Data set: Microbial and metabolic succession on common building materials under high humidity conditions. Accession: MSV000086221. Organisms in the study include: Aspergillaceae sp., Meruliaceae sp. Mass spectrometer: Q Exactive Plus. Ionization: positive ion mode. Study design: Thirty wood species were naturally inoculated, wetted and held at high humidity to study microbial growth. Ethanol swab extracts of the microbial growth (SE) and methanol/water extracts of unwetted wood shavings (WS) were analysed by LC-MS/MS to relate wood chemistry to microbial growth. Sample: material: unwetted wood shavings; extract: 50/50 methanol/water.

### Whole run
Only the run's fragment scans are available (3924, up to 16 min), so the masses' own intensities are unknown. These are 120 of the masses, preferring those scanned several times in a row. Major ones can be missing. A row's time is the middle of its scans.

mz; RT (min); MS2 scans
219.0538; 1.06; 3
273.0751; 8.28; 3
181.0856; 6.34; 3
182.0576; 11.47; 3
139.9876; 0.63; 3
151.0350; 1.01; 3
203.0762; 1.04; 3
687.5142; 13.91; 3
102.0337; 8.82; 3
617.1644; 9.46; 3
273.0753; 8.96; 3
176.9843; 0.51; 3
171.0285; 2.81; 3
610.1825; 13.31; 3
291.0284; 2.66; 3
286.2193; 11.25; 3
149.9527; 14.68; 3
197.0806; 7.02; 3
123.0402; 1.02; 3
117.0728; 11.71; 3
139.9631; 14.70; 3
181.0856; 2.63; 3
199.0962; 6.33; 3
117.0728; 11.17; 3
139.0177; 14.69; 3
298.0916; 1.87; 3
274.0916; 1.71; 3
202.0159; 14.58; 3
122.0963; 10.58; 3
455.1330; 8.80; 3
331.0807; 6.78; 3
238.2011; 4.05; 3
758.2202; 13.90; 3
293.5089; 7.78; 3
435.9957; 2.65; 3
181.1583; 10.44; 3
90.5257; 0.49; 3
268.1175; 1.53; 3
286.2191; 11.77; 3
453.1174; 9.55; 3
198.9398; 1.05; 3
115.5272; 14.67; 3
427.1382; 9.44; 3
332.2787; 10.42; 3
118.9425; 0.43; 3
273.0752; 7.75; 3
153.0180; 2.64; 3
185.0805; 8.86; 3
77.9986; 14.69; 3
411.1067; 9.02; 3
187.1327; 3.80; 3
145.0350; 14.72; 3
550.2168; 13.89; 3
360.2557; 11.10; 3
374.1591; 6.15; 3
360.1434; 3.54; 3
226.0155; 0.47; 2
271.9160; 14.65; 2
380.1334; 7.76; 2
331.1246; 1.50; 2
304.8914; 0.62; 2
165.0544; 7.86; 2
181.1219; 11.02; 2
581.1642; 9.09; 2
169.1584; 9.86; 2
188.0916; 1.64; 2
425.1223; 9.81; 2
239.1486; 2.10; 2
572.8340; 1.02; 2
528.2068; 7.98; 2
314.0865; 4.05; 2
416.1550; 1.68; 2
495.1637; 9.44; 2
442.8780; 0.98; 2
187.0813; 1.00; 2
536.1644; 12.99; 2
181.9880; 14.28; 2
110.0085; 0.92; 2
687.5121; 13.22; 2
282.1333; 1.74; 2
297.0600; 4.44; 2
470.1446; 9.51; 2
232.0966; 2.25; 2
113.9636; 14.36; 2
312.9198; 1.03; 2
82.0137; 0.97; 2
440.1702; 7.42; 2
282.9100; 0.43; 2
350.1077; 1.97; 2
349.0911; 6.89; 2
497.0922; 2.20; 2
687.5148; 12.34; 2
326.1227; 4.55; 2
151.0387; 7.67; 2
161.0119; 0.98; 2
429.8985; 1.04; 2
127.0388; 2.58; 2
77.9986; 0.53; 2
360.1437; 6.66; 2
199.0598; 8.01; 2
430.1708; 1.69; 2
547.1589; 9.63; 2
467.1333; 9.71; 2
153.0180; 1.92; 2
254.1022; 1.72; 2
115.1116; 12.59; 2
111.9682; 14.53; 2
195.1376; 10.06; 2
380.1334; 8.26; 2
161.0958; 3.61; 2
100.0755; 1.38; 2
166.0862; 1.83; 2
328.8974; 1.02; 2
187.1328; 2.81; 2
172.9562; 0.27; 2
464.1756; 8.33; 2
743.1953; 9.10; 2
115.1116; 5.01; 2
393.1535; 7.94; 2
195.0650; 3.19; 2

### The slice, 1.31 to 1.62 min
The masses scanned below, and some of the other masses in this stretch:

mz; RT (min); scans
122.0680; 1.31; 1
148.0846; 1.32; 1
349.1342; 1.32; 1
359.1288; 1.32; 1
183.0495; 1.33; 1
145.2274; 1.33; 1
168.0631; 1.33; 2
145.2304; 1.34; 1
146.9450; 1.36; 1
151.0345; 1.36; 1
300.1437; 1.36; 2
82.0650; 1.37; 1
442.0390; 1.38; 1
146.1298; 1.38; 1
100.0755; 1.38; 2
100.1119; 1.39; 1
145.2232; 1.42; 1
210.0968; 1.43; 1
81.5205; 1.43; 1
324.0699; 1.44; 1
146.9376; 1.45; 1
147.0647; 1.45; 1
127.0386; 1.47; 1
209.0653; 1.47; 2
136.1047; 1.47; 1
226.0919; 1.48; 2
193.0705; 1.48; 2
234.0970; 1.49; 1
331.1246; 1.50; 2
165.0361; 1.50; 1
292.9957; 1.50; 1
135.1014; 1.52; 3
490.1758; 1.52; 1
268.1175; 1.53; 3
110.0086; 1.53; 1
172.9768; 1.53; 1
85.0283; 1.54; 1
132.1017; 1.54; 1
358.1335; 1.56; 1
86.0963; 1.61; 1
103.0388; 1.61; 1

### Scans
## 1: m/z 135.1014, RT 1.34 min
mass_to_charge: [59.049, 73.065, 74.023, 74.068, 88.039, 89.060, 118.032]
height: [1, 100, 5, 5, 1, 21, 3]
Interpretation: [M+H]+ of C6H14O3, probably 2-(2-Ethoxyethoxy)ethanol, CCOCCOCCO.
Ranked candidates for C6H14O3 [M+H]+:
  80% 2-(2-Ethoxyethoxy)ethanol, CCOCCOCCO
  20% not listed
Annotated peaks:
  73.065: C4H9O+ (piece *CCOCC)
  89.060: C4H9O2+

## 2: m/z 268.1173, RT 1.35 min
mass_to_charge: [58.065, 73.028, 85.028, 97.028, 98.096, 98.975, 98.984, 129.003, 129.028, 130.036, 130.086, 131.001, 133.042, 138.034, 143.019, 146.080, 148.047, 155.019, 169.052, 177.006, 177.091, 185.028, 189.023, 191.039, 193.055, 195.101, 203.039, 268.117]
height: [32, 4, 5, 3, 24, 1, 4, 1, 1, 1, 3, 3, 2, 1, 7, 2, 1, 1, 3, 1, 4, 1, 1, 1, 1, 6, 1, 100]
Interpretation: Candidate ion formulas, none certain: C13H18NO5+, score 0.59. If C13H18NO5+: fragment formulas: 195.101 C11H15O3+, 177.091 C11H13O2+, 146.080 C6H12NO3+, 130.086 C6H12NO2+, 98.096 C6H12N+, 97.028 C5H5O2+, 85.028 C4H5O2+, 73.028 C3H5O2+, 58.065 C3H8N+.

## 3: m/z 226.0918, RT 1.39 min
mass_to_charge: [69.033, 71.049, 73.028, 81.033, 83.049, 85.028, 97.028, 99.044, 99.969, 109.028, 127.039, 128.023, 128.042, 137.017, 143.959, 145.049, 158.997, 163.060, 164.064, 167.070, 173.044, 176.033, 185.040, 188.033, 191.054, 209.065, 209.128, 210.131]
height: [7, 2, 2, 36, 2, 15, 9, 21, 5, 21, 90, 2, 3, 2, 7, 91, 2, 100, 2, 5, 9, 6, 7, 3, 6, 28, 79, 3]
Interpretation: C7H16NO7+; most likely C7H12O7 as [M+NH4]+. No structure assigned.
Ranked candidates for C7H12O7 [M+NH4]+:
  25% (2,3,4,5,6-pentahydroxycyclohexyl) formate, O=COC1C(O)C(O)C(O)C(O)C1O
  75% not listed
Annotated peaks:
  69.033: C4H5O+
  81.033: C5H5O+
  85.028: C4H5O2+
  97.028: C5H5O2+
  99.044: C5H7O2+
  109.028: C6H5O2+
  127.039: C6H7O3+
  145.049: C6H9O4+
  163.060: C6H11O5+
  173.044: C7H9O5+
  191.054: C7H11O6+
  209.065: C7H13O7+

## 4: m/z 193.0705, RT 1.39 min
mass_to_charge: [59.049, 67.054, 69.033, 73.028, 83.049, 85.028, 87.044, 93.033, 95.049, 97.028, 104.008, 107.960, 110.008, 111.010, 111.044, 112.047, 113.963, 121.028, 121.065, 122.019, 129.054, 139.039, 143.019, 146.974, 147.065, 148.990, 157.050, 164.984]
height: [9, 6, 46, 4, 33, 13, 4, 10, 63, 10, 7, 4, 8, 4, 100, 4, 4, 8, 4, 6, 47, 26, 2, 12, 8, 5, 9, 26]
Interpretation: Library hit: Quinic acid; C7H12O6; [M+H]+; O=C(O)C1(O)CC(O)C(O)C(O)C1.
Annotated peaks:
  67.054: C5H7+
  69.033: C4H5O+
  83.049: C5H7O+
  85.028: C4H5O2+
  87.044: C4H7O2+
  93.033: C6H5O+
  95.049: C6H7O+
  97.028: C5H5O2+
  111.044: C6H7O2+
  121.028: C7H5O2+
  129.054: C6H9O3+
  139.039: C7H7O3+
  147.065: C6H11O4+
  157.050: C7H9O4+

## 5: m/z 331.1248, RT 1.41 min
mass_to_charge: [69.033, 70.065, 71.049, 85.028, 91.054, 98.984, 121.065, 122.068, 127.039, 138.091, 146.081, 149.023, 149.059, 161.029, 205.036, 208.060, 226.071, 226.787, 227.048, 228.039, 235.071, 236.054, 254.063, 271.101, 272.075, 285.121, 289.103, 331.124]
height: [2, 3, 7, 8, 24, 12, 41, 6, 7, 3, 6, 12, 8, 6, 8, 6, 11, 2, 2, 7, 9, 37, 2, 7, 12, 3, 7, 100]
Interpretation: Best ion formula, uncertain: C12H19N4O7+. Another ion of the same compound would help confirm this.
Annotated peaks:
  69.033: C4H5O+
  70.065: C4H8N+
  71.049: C4H7O+
  85.028: C4H5O2+
  91.054: C7H7+
  121.065: C8H9O+
  127.039: C6H7O3+
  138.091: C8H12NO+
  146.081: C6H12NO3+
  149.023: C8H5O3+
  149.059: C9H9O2+
  205.036: C10H7NO4+•
  208.060: C10H10NO4+
  226.071: C10H12NO5+
  228.039: C11H6N3O3+
  235.071: C11H11N2O4+
  236.054: C11H10NO5+
  289.103: C11H17N2O7+
  331.124: C12H19N4O7+ (precursor)

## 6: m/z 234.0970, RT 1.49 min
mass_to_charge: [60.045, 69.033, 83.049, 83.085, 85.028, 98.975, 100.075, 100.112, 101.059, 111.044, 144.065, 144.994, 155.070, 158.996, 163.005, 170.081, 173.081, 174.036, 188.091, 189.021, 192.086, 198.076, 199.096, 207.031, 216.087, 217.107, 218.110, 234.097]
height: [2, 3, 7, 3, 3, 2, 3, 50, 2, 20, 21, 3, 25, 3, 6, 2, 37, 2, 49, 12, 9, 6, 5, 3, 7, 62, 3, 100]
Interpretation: Ion formula C9H16NO6+; adduct and structure open.
Ranked candidates for C9H15NO6 [M+H]+:
  6% CC(O)C(C(=O)O)N1CC(O)CC1C(=O)O (in silico)
  4% 2-[[(1S)-1-carboxyethyl]amino]hexanedioic acid, CC(NC(CCCC(=O)O)C(=O)O)C(=O)O
  90% not listed
Annotated peaks:
  69.033: C4H5O+
  83.049: C5H7O+
  83.085: C6H11+
  85.028: C4H5O2+
  100.075: C5H10NO+
  100.112: C6H14N+
  111.044: C6H7O2+
  144.065: C6H10NO3+
  155.070: C8H11O3+
  173.081: C8H13O4+
  188.091: C8H14NO4+
  192.086: C7H14NO5+
  198.076: C9H12NO4+
  216.087: C9H14NO5+
  234.097: C9H16NO6+ (precursor)

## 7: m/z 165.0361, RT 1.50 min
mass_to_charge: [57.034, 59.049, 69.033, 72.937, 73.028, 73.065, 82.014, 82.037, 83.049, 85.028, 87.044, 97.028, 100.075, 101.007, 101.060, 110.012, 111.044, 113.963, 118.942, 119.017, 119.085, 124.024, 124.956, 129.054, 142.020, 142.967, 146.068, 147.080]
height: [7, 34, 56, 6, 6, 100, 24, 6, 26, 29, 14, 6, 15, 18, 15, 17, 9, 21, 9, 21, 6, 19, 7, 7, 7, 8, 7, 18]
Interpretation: Unknown.

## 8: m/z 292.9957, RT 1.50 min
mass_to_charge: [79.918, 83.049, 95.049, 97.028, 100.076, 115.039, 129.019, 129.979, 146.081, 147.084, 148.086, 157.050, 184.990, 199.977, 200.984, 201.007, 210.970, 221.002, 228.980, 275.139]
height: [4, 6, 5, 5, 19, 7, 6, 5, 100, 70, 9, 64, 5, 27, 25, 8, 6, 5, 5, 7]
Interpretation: Small ions: 129.019 C5H5O4+, 115.039 C5H7O3+, 97.028 C5H5O2+, 83.049 C5H7O+.

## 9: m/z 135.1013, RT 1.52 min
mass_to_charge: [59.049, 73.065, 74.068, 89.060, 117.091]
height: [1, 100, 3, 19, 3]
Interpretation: [M+H]+ of C6H14O3, probably 2-(2-Ethoxyethoxy)ethanol, CCOCCOCCO. Likely class: Organooxygen compounds.
Ranked candidates for C6H14O3 [M+H]+:
  80% 2-(2-Ethoxyethoxy)ethanol, CCOCCOCCO
  20% not listed
Annotated peaks:
  73.065: C4H9O+ (piece *CCOCC)
  89.060: C4H9O2+

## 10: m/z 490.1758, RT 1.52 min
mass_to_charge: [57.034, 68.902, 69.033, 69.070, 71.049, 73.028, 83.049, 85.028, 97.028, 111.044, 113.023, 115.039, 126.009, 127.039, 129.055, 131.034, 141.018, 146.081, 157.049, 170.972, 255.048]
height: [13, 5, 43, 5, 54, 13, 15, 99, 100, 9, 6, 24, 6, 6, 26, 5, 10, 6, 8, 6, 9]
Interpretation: [M+NH4]+ of C17H28O15; a weak lead is CC1OC(OC2C(OC3C(O)OC(C(=O)O)C(O)C3O)OCC(O)C2O)C(O)C(O)C1O or something close to it. Likely class: Organooxygen compounds.
Ranked candidates for C17H28O15 [M+NH4]+:
  7% CC1OC(OC2C(OC3C(C(=O)O)OC(O)C(O)C3O)OCC(O)C2O)C(O)C(O)C1O
  7% CC1OC(OC2C(OC3C(O)OC(C(=O)O)C(O)C3O)OCC(O)C2O)C(O)C(O)C1O
  6% CC1OC(OC2C(OC3C(O)C(O)OC(C(=O)O)C3O)OCC(O)C2O)C(O)C(O)C1O
  80% not listed
Annotated peaks:
  57.034: C3H5O+
  69.033: C4H5O+
  69.070: C5H9+
  71.049: C4H7O+
  73.028: C3H5O2+
  83.049: C5H7O+
  85.028: C4H5O2+
  97.028: C5H5O2+
  111.044: C6H7O2+
  113.023: C5H5O3+
  115.039: C5H7O3+
  127.039: C6H7O3+
  129.055: C6H9O3+
  131.034: C5H7O4+
  141.018: C6H5O4+
  157.049: C7H9O4+

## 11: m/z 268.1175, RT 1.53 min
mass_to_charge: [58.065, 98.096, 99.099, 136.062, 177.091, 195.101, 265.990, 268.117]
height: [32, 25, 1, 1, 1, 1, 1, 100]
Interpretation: Best ion formula, uncertain: C13H18NO5+.
Annotated peaks:
  58.065: C3H8N+
  98.096: C6H12N+
  268.117: C13H18NO5+ (precursor)

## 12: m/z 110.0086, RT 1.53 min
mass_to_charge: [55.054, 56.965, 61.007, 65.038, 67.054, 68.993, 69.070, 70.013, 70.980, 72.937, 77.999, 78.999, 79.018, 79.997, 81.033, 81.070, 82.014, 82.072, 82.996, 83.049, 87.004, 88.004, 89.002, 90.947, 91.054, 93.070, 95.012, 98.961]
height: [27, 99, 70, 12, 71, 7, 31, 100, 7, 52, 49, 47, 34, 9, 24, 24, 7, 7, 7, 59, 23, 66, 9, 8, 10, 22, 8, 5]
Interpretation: Not annotated.

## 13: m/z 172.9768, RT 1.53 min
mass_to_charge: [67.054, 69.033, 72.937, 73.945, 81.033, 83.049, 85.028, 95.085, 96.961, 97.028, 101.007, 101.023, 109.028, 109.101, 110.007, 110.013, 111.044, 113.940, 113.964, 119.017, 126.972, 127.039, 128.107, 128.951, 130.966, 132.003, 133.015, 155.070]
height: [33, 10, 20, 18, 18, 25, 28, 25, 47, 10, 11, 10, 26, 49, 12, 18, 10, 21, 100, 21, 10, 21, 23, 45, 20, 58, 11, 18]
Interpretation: Reads as inorganic or metal-containing ion.

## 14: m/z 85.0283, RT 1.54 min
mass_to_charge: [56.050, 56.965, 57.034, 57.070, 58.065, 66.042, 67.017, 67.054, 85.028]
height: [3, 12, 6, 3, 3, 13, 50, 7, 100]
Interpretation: C4H5O2+; most likely C4H4O2 as [M+H]+. No structure assigned.

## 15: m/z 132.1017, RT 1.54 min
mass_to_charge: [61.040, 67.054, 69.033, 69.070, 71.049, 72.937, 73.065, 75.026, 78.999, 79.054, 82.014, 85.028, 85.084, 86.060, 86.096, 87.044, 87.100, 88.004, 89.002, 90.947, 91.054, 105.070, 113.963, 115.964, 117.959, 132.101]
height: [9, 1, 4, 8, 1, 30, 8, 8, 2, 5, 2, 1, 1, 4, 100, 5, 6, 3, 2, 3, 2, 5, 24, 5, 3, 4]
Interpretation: C6H14NO2+; most likely C6H13NO2 as [M+H]+. No structure assigned.
Ranked candidates for C6H13NO2 [M+H]+:
  25% Leucine, CC(C)CC(N)C(=O)O
  11% Isoleucine, CCC(C)C(N)C(=O)O
  3% Norleucine, CCCCC(N)C(=O)O
  61% not listed
Annotated peaks:
  69.070: C5H9+
  73.065: C4H9O+
  79.054: C6H7+
  86.096: C5H12N+
  87.044: C4H7O2+
  132.101: C6H14NO2+ (precursor)

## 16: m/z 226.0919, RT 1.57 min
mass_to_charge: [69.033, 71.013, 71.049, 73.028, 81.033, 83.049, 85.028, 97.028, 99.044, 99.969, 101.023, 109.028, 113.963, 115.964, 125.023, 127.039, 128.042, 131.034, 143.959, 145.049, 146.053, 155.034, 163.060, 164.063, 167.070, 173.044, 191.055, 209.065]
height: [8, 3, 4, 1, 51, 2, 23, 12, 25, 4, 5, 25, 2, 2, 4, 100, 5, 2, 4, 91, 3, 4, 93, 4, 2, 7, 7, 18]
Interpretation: C7H16NO7+; most likely C7H12O7 as [M+NH4]+. No structure assigned.
Ranked candidates for C7H12O7 [M+NH4]+:
  25% (2,3,4,5,6-pentahydroxycyclohexyl) formate, O=COC1C(O)C(O)C(O)C(O)C1O
  75% not listed
Annotated peaks:
  69.033: C4H5O+
  81.033: C5H5O+
  85.028: C4H5O2+
  97.028: C5H5O2+
  99.044: C5H7O2+
  101.023: C4H5O3+
  109.028: C6H5O2+
  127.039: C6H7O3+
  145.049: C6H9O4+
  163.060: C6H11O5+
  173.044: C7H9O5+
  191.055: C7H11O6+
  209.065: C7H13O7+

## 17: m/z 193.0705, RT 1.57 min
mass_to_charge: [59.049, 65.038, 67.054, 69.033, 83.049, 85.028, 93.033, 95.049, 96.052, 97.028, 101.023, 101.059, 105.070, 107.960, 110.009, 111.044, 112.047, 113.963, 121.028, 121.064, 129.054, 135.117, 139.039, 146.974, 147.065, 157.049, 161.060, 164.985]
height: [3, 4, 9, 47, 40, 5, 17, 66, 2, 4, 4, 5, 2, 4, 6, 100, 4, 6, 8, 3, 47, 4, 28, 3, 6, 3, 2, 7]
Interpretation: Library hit: Quinic acid; C7H12O6; [M+H]+; O=C(O)C1(O)CC(O)C(O)C(O)C1.
Annotated peaks:
  65.038: C5H5+
  67.054: C5H7+
  69.033: C4H5O+
  83.049: C5H7O+
  85.028: C4H5O2+
  93.033: C6H5O+
  95.049: C6H7O+
  97.028: C5H5O2+
  101.059: C5H9O2+
  111.044: C6H7O2+
  121.028: C7H5O2+
  129.054: C6H9O3+
  139.039: C7H7O3+
  147.065: C6H11O4+
  157.049: C7H9O4+

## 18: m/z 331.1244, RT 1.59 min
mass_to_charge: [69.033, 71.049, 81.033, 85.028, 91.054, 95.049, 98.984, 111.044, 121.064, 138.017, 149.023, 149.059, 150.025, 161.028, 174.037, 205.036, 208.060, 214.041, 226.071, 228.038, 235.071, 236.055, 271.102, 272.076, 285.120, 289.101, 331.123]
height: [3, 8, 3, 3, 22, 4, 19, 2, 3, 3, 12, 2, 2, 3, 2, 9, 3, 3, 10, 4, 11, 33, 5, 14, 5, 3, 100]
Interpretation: Small ions: 111.044 C6H7O2+, 95.049 C6H7O+, 91.054 C7H7+, 85.028 C4H5O2+, 71.049 C4H7O+, 69.033 C4H5O+.

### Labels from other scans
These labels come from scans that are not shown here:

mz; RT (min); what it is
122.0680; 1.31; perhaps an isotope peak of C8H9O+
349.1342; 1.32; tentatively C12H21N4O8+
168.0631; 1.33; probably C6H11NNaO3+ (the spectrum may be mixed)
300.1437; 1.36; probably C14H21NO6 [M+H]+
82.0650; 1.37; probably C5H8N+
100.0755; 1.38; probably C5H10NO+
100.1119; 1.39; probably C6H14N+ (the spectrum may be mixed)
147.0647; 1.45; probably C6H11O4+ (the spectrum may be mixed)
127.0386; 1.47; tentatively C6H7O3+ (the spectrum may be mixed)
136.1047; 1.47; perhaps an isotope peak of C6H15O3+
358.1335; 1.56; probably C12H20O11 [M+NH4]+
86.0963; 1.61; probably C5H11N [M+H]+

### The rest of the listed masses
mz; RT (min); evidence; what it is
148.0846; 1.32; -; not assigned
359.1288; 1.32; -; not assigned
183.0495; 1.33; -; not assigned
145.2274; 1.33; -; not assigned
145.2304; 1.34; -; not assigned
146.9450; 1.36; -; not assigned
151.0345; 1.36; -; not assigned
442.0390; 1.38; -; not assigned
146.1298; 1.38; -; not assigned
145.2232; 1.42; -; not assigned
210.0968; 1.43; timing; probably [M+NH4]+ of the molecule that gives 193.0705 (putatively Quinic acid)
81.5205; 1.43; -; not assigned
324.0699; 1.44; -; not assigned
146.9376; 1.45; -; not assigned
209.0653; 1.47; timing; probably [M+H]+ of the molecule that gives 226.0919 (C7H12O7)
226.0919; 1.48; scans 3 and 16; probably C7H12O7 [M+NH4]+
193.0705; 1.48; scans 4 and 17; putatively Quinic acid, C7H12O6 [M+H]+
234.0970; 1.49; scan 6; C9H16NO6+
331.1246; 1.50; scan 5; tentatively C12H19N4O7+
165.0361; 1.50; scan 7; not assigned
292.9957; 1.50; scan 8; not assigned
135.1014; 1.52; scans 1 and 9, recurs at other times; likely 2-(2-Ethoxyethoxy)ethanol, C6H14O3 [M+H]+, usually a lab contaminant (perhaps background, or a peak's tail)
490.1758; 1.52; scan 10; tentatively CC1OC(OC2C(OC3C(O)OC(C(=O)O)C(O)C3O)OCC(O)C2O)C(O)C(O)C1O or an isomer, C17H28O15 [M+NH4]+
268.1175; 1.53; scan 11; tentatively C13H18NO5+
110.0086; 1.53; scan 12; not assigned
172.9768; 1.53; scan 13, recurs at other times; probably an inorganic or metal-containing ion (perhaps background, or a peak's tail)
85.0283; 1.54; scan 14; probably C4H4O2 [M+H]+
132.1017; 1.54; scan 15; probably C6H13NO2 [M+H]+
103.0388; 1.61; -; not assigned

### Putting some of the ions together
- At 1.48 min, 2 masses probably come from one molecule, C7H12O7: 226.0919 [M+NH4]+ and 209.0653 [M+H]+.
- At 1.48 min, 2 masses probably come from one molecule, putatively Quinic acid (C7H12O6): 193.0705 [M+H]+ and 210.0968 [M+NH4]+.